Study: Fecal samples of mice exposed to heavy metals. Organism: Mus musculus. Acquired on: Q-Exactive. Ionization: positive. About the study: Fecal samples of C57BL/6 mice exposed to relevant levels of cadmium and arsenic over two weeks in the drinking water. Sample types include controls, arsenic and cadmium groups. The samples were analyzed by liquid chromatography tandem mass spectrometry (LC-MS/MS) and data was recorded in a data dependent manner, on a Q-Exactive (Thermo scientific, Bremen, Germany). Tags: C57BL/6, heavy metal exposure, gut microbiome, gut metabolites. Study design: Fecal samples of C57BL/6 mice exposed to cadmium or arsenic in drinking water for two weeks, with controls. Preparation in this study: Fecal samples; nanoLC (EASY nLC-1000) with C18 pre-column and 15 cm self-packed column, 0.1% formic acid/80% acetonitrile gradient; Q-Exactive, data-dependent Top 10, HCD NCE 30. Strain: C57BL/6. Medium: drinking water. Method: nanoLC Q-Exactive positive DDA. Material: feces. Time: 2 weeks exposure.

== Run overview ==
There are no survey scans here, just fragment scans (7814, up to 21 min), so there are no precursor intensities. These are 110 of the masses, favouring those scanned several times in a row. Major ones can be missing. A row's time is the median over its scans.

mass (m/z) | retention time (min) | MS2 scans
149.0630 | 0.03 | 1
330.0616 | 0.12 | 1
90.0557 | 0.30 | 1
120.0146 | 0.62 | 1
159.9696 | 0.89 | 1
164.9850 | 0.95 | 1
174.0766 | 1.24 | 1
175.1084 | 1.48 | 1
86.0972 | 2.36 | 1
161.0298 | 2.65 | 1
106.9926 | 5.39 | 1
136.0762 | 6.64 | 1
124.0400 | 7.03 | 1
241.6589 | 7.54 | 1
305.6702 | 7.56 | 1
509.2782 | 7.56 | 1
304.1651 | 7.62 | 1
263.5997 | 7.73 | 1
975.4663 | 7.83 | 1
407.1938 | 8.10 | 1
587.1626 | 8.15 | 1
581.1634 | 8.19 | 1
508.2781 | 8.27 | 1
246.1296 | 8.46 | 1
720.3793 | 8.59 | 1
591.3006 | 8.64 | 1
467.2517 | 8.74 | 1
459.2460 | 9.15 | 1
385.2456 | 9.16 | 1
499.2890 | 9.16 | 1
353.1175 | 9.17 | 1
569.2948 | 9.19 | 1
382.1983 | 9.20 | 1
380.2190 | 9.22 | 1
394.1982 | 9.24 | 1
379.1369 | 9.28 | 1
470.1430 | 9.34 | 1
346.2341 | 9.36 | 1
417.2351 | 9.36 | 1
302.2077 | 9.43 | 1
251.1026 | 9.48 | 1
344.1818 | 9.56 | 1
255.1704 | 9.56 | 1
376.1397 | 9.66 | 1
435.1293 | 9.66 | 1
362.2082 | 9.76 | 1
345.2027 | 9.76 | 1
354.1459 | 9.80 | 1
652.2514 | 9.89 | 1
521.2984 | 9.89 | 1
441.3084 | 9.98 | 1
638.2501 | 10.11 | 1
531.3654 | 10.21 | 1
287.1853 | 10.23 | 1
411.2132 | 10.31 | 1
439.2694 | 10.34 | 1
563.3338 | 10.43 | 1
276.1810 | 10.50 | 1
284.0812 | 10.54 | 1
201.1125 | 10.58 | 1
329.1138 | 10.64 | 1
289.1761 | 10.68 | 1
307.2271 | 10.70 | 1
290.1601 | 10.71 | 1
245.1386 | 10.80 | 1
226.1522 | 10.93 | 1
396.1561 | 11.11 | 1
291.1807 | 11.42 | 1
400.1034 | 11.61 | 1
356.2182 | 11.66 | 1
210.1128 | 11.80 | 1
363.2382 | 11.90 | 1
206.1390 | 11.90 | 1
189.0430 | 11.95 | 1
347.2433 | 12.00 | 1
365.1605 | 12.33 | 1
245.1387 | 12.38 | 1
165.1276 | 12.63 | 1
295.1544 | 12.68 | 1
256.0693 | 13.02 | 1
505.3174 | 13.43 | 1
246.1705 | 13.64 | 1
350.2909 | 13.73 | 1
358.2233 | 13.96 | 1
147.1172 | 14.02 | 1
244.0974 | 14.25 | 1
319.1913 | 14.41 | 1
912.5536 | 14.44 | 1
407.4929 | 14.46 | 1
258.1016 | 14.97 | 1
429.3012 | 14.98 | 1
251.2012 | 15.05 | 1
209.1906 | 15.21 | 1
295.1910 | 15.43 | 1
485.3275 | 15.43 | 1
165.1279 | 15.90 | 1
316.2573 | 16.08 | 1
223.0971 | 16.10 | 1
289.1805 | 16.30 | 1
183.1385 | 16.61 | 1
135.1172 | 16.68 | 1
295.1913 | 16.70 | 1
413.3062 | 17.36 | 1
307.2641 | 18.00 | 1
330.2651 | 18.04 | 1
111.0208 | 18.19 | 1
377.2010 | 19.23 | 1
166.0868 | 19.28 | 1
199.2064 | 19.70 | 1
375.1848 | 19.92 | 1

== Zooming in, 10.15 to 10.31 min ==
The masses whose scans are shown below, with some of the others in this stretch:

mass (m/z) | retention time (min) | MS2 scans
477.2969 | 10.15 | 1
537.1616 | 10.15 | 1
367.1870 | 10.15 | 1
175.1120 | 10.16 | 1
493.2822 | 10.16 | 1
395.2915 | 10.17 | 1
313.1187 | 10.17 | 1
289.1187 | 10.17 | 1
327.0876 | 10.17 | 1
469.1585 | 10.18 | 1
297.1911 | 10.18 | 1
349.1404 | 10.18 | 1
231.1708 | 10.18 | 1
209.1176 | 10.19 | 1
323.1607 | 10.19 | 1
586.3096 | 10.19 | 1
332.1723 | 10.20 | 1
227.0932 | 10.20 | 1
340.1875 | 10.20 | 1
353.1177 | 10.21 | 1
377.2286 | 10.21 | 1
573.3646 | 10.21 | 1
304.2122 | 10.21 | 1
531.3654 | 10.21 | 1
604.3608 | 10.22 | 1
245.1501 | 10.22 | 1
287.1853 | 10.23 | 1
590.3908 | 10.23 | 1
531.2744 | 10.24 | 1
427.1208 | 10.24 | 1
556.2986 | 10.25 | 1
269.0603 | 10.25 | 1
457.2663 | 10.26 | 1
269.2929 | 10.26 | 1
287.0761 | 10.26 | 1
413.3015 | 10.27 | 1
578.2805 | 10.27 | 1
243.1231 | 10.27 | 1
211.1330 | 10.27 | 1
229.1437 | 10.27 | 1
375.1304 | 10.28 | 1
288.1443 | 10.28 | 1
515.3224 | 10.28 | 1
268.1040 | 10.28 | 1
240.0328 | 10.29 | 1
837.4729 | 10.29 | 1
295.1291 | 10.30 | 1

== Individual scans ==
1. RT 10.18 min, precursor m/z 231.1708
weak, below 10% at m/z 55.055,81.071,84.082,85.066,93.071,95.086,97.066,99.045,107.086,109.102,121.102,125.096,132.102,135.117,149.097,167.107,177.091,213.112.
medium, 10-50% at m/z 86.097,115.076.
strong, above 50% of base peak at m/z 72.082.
Ion C11H23N2O3+, likely [M+H]+ of C11H22N2O3; structure open. (p = 0.99).
Peaks: 149.097 C10H13O+; 132.102 C6H14NO2+; 121.102 C9H13+; 115.076 C6H11O2+; 109.102 C8H13+; 107.086 C8H11+; 99.045 C5H7O2+; 97.066 C6H9O+; 93.071 C7H9+; 86.097 C5H12N+; 84.082 C5H10N+; 72.082 C4H10N+; 55.055 C4H7+
Ranked candidates for C11H22N2O3 [M+H]+: Valylleucine, CC(C)CC(NC(=O)C(N)C(C)C)C(=O)O (7%); ValylIsoleucine, CCC(C)C(NC(=O)C(N)C(C)C)C(=O)O (5%); other (88%)

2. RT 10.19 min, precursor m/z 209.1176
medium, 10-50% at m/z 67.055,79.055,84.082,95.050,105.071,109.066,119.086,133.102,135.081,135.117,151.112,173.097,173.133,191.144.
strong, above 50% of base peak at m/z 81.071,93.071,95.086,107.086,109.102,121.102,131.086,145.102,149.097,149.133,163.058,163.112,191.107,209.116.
Precursor loses H2O to 191.107, CH2O2 to 163.112, C2H4O2 to 149.097, CH2O2 + H2O to 145.102. By mass alone: 149.133 C11H17+, 145.102 C11H13+, 135.117 C10H15+, 135.081 C9H11O+, 133.102 C10H13+, 131.086 C10H11+, 121.102 C9H13+, 119.086 C9H11+, 109.102 C8H13+, 109.066 C7H9O+, 107.086 C8H11+, 105.071 C8H9+, 95.086 C7H11+, 95.050 C6H7O+, 93.071 C7H9+, 84.082 C5H10N+, 81.071 C6H9+, 79.055 C6H7+, 67.055 C5H7+. No formula scored well. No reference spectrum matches.

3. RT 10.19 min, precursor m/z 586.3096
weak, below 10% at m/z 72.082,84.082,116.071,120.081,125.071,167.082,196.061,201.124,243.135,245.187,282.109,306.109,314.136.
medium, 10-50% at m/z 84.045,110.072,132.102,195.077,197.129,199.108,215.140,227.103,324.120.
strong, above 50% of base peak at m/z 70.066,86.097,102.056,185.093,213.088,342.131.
Tentatively CCC(C)C(NC(=O)C(CC(=O)O)NC(=O)C(NC(=O)C1CCCN1C(=O)C(N)CCC(=O)O)C(C)CC)C(=O)O or a related isomer (C26H43N5O10, [M+H]+). (p = 0.52).
Peaks: 342.131 C14H20N3O7+; 324.120 C14H18N3O6+; 314.136 C13H20N3O6+; 306.109 C14H16N3O5+; 282.109 C12H16N3O5+; 245.187 C12H25N2O3+; 243.135 C11H19N2O4+; 227.103 C10H15N2O4+; 215.140 C10H19N2O3+; 213.088 C9H13N2O4+; 201.124 C9H17N2O3+; 199.108 C9H15N2O3+; 197.129 C10H17N2O2+; 196.061 C9H10NO4+; 195.077 C9H11N2O3+; 185.093 C8H13N2O3+; 167.082 C8H11N2O2+; 132.102 C6H14NO2+; 125.071 C6H9N2O+; 120.081 C8H10N+; 116.071 C5H10NO2+; 110.072 C5H8N3+; 102.056 C4H8NO2+; 86.097 C5H12N+; 84.082 C5H10N+; 84.045 C4H6NO+; 72.082 C4H10N+; 70.066 C4H8N+

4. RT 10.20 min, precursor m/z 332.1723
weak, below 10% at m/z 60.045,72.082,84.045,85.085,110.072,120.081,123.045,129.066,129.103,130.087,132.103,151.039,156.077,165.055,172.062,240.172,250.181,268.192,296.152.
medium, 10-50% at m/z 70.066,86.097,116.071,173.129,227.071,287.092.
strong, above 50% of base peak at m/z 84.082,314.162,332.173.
Precursor loses H2O to 314.162, 2 H2O to 296.152. By mass alone: 132.103 C6H14NO2+, 129.066 C5H9N2O2+, 123.045 C7H7O2+, 120.081 C8H10N+, 116.071 C5H10NO2+, 86.097 C5H12N+, 84.082 C5H10N+, 84.045 C4H6NO+, 72.082 C4H10N+, 70.066 C4H8N+, 60.045 C2H6NO+. No formula scored well. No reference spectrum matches.

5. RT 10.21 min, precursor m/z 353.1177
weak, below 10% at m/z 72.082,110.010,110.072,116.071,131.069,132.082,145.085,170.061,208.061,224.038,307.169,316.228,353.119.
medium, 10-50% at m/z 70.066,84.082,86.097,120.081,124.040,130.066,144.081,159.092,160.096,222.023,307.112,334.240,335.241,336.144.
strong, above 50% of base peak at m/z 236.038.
Best ion formula, uncertain: C16H21N2O5S+. (p = 0.63).
Peaks: 353.119 C16H21N2O5S+ precursor; 307.112 C15H19N2O3S+; 236.038 C11H10NO3S+; 224.038 C10H10NO3S+; 222.023 C10H8NO3S+; 208.061 C10H10NO4+; 170.061 C11H8NO+; 159.092 C10H11N2+; 144.081 C10H10N+; 132.082 C9H10N+; 130.066 C9H8N+; 124.040 C6H6NO2+; 120.081 C8H10N+; 116.071 C5H10NO2+; 110.010 CH4NO5+; 86.097 C5H12N+; 84.082 C5H10N+; 72.082 C4H10N+; 70.066 C4H8N+
Ranked candidates for C16H20N2O5S [M+H]+: Benzylpenicilloic acid, CC1(C)SC(C(NC(=O)Cc2ccccc2)C(=O)O)NC1C(=O)O (22%); other (78%)

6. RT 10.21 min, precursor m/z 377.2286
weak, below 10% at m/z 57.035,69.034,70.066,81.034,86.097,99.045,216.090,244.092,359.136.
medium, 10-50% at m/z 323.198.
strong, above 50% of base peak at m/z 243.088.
Precursor loses 3 H2O to 323.198. By mass alone: 99.045 C5H7O2+, 69.034 C4H5O+. No formula scored well. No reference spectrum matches.

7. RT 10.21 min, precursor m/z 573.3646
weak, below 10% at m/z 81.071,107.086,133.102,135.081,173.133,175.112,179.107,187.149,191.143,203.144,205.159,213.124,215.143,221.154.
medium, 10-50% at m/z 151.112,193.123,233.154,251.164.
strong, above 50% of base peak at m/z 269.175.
Ion formula C30H53O10+; adduct and structure open. (p = 0.95).
Peaks: 269.175 C15H25O4+; 251.164 C15H23O3+; 233.154 C15H21O2+; 215.143 C15H19O+; 205.159 C14H21O+; 203.144 C14H19O+; 193.123 C12H17O2+; 191.143 C13H19O+; 187.149 C14H19+; 179.107 C11H15O2+; 175.112 C12H15O+; 173.133 C13H17+; 151.112 C10H15O+; 135.081 C9H11O+

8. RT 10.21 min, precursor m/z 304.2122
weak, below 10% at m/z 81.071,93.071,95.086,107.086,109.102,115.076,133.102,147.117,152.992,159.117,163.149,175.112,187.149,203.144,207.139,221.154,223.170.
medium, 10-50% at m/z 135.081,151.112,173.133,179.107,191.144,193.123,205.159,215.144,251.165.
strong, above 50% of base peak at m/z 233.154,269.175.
Ion C15H30NO5+, likely [M+NH4]+ of C15H26O5; structure open. (p = 0.97).
Peaks: 269.175 C15H25O4+; 251.165 C15H23O3+; 233.154 C15H21O2+; 223.170 C14H23O2+; 221.154 C14H21O2+; 215.144 C15H19O+; 207.139 C13H19O2+; 205.159 C14H21O+; 203.144 C14H19O+; 193.123 C12H17O2+; 191.144 C13H19O+; 187.149 C14H19+; 175.112 C12H15O+; 173.133 C13H17+; 163.149 C12H19+; 151.112 C10H15O+; 147.117 C11H15+; 135.081 C9H11O+; 133.102 C10H13+; 115.076 C6H11O2+; 109.102 C8H13+; 107.086 C8H11+; 95.086 C7H11+; 93.071 C7H9+; 81.071 C6H9+

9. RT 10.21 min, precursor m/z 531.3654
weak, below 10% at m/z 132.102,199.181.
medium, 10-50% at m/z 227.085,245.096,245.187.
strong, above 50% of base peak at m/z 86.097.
Best ion formula, uncertain: C27H51N2O8+. This ion alone may not settle the call. (p = 0.81).
Peaks: 245.187 C12H25N2O3+; 245.096 C18H13O+; 199.181 C11H23N2O+; 132.102 C6H14NO2+; 86.097 C5H12N+

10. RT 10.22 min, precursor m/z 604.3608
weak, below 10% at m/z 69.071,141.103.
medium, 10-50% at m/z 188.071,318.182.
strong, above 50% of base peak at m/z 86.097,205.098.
By mass alone: 86.097 C5H12N+. Tentative formulas, best first: C32H50N3O8+ 0.17. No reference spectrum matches.

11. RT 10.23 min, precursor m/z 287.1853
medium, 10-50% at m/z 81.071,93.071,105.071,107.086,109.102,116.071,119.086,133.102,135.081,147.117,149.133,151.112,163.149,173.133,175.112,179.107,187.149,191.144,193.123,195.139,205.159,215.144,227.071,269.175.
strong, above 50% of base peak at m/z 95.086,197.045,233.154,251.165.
Comes out with scan 8, and the two masses fit one molecule, C15H26O5, as [M+NH4]+ there and [M+H]+ here. That would make the ion C15H27O5+.
Peaks: 269.175 C15H25O4+; 251.165 C15H23O3+; 233.154 C15H21O2+; 215.144 C15H19O+; 205.159 C14H21O+; 195.139 C12H19O2+; 193.123 C12H17O2+; 191.144 C13H19O+; 187.149 C14H19+; 175.112 C12H15O+; 173.133 C13H17+; 163.149 C12H19+; 151.112 C10H15O+; 149.133 C11H17+; 147.117 C11H15+; 135.081 C9H11O+; 133.102 C10H13+; 119.086 C9H11+; 109.102 C8H13+; 107.086 C8H11+; 105.071 C8H9+; 95.086 C7H11+; 93.071 C7H9+; 81.071 C6H9+

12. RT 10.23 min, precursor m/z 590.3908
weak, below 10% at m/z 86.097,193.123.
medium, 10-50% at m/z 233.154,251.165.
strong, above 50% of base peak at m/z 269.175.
Comes out with scan 8, and together they fit one molecule, C15H26O5, as [M+NH4]+ there and [2M+NH4]+ here. So this ion is probably C30H56NO10+.
Peaks: 269.175 C15H25O4+; 251.165 C15H23O3+; 233.154 C15H21O2+

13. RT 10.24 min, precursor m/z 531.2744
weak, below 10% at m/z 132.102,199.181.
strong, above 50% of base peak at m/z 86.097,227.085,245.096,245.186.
By mass alone: 86.097 C5H12N+. Tentative formulas, best first: C25H43N2O8S+ 0.29. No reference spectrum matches.

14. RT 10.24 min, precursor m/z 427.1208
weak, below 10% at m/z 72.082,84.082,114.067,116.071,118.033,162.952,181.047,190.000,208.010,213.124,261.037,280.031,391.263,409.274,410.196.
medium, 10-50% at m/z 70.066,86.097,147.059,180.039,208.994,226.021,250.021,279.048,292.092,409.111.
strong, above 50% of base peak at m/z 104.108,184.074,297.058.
Precursor loses H2O to 409.111. Tentative formulas, best first: C14H23N2O13+ 0.69. Under C14H23N2O13+: fragment formulas: 409.111 C14H21N2O12+, 297.058 C8H13N2O10+, 280.031 C8H10NO10+, 279.048 C8H11N2O9+, 250.021 C7H8NO9+, 226.021 C5H8NO9+, 208.994 C5H5O9+, 208.010 C5H6NO8+, 190.000 C5H4NO7+, 181.047 C4H9N2O6+, 116.071 C5H10NO2+, 104.108 C5H14NO+, 86.097 C5H12N+, 84.082 C5H10N+, 72.082 C4H10N+, 70.066 C4H8N+. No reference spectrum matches.

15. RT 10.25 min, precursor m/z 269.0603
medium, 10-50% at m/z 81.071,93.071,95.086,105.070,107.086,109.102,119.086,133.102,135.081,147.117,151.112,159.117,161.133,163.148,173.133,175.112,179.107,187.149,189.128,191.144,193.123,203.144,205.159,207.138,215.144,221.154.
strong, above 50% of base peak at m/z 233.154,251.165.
By mass alone: 133.102 C10H13+, 119.086 C9H11+, 107.086 C8H11+, 105.070 C8H9+, 95.086 C7H11+, 93.071 C7H9+, 81.071 C6H9+. No formula scored well. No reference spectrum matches.

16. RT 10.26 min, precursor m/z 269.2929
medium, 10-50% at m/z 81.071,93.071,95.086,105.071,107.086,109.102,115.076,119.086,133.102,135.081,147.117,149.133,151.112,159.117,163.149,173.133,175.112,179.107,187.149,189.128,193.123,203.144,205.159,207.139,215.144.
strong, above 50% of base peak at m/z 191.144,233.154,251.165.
No formula scored well. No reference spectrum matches.

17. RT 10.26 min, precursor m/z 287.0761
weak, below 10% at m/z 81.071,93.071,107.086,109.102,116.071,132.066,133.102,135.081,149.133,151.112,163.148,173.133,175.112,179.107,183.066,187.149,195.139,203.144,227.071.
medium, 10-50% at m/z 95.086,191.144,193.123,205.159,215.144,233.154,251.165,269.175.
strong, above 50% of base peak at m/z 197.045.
Best ion formula, uncertain: C12H15O8+. This scan alone may not settle the call. Some main peaks are unassigned, so the spectrum may be mixed.

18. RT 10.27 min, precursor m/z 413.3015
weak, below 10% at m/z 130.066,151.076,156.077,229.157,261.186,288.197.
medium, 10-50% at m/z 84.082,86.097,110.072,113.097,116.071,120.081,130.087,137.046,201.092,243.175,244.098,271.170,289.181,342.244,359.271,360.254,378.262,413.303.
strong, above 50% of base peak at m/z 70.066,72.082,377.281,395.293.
Ion C22H41N2O5+, likely [M+H]+ of C22H40N2O5; structure open. (p = 0.91).
Peaks: 413.303 C22H41N2O5+ precursor; 395.293 C22H39N2O4+; 377.281 C22H37N2O3+; 360.254 C22H34NO3+; 359.271 C22H35N2O2+; 342.244 C22H32NO2+; 229.157 C11H21N2O3+; 201.092 C13H13O2+; 151.076 C9H11O2+; 137.046 C4H9O5+; 130.087 C6H12NO2+; 130.066 C9H8N+; 120.081 C8H10N+; 116.071 C5H10NO2+; 113.097 C7H13O+; 86.097 C5H12N+; 84.082 C5H10N+; 72.082 C4H10N+; 70.066 C4H8N+

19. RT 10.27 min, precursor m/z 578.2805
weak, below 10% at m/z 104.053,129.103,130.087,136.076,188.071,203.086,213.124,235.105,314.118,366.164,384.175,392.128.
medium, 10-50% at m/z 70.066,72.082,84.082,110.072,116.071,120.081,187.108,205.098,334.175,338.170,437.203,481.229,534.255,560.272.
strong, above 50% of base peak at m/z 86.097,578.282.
Ion C25H41N5NaO9+, likely [M+Na]+ of C25H41N5O9; structure open. (p = 0.91). Class: Polypeptides.
Peaks: 578.282 C25H41N5NaO9+ precursor; 560.272 C25H39N5NaO8+; 534.255 C23H37N5NaO8+; 481.229 C20H34N4NaO8+; 437.203 C18H30N4NaO7+; 235.105 C7H15N4O5+; 213.124 C10H17N2O3+; 205.098 C11H13N2O2+; 203.086 C16H11+; 188.071 C11H10NO2+; 187.108 C8H15N2O3+; 136.076 C8H10NO+; 130.087 C6H12NO2+; 129.103 C6H13N2O+; 120.081 C8H10N+; 116.071 C5H10NO2+; 110.072 C5H8N3+; 86.097 C5H12N+; 84.082 C5H10N+; 72.082 C4H10N+; 70.066 C4H8N+

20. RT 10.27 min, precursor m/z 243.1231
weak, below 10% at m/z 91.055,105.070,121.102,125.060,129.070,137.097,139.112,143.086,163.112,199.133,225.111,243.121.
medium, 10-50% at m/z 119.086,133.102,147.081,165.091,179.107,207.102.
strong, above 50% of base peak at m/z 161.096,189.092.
Ion formula C12H19O5+; adduct and structure open. (p = 1.00).
Peaks: 207.102 C12H15O3+; 189.092 C12H13O2+; 179.107 C11H15O2+; 165.091 C10H13O2+; 163.112 C11H15O+; 161.096 C11H13O+; 147.081 C10H11O+; 143.086 C11H11+; 133.102 C10H13+; 129.070 C10H9+; 119.086 C9H11+; 105.070 C8H9+; 91.055 C7H7+

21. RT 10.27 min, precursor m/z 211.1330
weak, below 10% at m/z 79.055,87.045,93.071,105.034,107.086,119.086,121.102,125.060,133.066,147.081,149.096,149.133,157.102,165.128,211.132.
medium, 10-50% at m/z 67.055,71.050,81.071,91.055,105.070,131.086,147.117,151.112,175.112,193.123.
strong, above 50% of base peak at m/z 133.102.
Ion formula C12H19O3+; adduct and structure open. (p = 1.00).
Peaks: 211.132 C12H19O3+ precursor; 193.123 C12H17O2+; 175.112 C12H15O+; 165.128 C11H17O+; 151.112 C10H15O+; 149.096 C10H13O+; 147.117 C11H15+; 147.081 C10H11O+; 133.102 C10H13+; 133.066 C9H9O+; 131.086 C10H11+; 125.060 C7H9O2+; 121.102 C9H13+; 119.086 C9H11+; 107.086 C8H11+; 105.070 C8H9+; 105.034 C7H5O+; 93.071 C7H9+; 91.055 C7H7+; 81.071 C6H9+; 79.055 C6H7+; 71.050 C4H7O+; 67.055 C5H7+

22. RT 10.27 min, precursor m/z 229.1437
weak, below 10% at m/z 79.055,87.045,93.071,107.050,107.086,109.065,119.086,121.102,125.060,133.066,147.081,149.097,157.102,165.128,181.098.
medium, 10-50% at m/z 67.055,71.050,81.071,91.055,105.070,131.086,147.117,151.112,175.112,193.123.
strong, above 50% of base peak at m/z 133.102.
Ion C12H21O4+, likely [M+H]+ of C12H20O4; structure open. (p = 0.98).
Peaks: 193.123 C12H17O2+; 175.112 C12H15O+; 165.128 C11H17O+; 151.112 C10H15O+; 149.097 C10H13O+; 147.117 C11H15+; 147.081 C10H11O+; 133.102 C10H13+; 131.086 C10H11+; 125.060 C7H9O2+; 121.102 C9H13+; 119.086 C9H11+; 107.086 C8H11+; 105.070 C8H9+; 93.071 C7H9+; 91.055 C7H7+; 81.071 C6H9+; 79.055 C6H7+; 71.050 C4H7O+; 67.055 C5H7+

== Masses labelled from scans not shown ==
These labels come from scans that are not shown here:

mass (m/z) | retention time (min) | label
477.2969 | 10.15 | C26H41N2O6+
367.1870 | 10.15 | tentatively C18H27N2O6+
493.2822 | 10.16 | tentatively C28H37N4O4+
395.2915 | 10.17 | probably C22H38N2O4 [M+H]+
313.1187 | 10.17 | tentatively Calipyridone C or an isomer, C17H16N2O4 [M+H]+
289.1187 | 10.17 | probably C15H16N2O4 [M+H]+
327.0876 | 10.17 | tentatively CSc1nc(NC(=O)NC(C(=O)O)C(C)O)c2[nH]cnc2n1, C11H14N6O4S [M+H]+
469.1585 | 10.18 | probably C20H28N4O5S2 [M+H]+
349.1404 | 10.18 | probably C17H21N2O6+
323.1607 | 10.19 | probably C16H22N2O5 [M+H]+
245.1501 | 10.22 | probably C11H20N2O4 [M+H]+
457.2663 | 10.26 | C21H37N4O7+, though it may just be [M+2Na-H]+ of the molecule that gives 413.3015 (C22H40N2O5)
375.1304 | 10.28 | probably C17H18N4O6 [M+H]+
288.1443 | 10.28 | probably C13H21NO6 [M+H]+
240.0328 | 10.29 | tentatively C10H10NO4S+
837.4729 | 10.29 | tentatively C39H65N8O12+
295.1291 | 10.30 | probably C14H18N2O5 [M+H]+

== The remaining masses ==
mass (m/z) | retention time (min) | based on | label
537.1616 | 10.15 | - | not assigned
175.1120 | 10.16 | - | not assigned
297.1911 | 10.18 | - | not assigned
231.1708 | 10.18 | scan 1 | probably C11H22N2O3 [M+H]+
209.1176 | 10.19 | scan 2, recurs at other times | not assigned (perhaps background, or a peak's tail)
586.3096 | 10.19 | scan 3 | tentatively CCC(C)C(NC(=O)C(CC(=O)O)NC(=O)C(NC(=O)C1CCCN1C(=O)C(N)CCC(=O)O)C(C)CC)C(=O)O or an isomer, C26H43N5O10 [M+H]+
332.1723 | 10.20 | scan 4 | not assigned
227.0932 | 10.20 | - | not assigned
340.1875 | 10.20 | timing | probably [M+NH4]+ of the molecule that gives 323.1607 (C16H22N2O5)
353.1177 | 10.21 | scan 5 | tentatively C16H21N2O5S+
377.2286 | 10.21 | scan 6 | not assigned
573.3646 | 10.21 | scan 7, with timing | probably [2M+H]+ of the molecule that gives 287.1853 (C15H26O5)
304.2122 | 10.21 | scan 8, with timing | probably [M+NH4]+ of the molecule that gives 287.1853 (C15H26O5)
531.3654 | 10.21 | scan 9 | tentatively C27H51N2O8+
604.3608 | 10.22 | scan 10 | not assigned
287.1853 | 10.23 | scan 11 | probably C15H26O5 [M+H]+
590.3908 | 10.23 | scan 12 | tentatively C30H56NO10+
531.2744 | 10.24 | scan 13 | not assigned
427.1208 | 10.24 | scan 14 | not assigned
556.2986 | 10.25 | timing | probably [M+H]+ of the molecule that gives 578.2805 (C25H41N5O9)
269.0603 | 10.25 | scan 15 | not assigned
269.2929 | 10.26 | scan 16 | not assigned
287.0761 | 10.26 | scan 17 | tentatively C12H15O8+ (the spectrum may be mixed)
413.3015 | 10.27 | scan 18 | probably C22H40N2O5 [M+H]+
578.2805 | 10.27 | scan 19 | probably C25H41N5O9 [M+Na]+
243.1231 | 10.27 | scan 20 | C12H19O5+
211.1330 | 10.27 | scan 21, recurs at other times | C12H19O3+ (perhaps background, or a peak's tail)
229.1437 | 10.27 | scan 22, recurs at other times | probably C12H20O4 [M+H]+ (perhaps background, or a peak's tail)
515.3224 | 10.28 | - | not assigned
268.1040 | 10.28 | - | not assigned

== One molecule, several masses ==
- At 10.19 min, 2 masses probably come from one molecule, C16H22N2O5: 323.1607 [M+H]+ and 340.1875 [M+NH4]+.
- At 10.23 min, 3 masses probably come from one molecule, C15H26O5: 287.1853 [M+H]+, 304.2122 [M+NH4]+ and 573.3646 [2M+H]+.
- At 10.27 min, 2 masses probably come from one molecule, C25H41N5O9: 578.2805 [M+Na]+ and 556.2986 [M+H]+.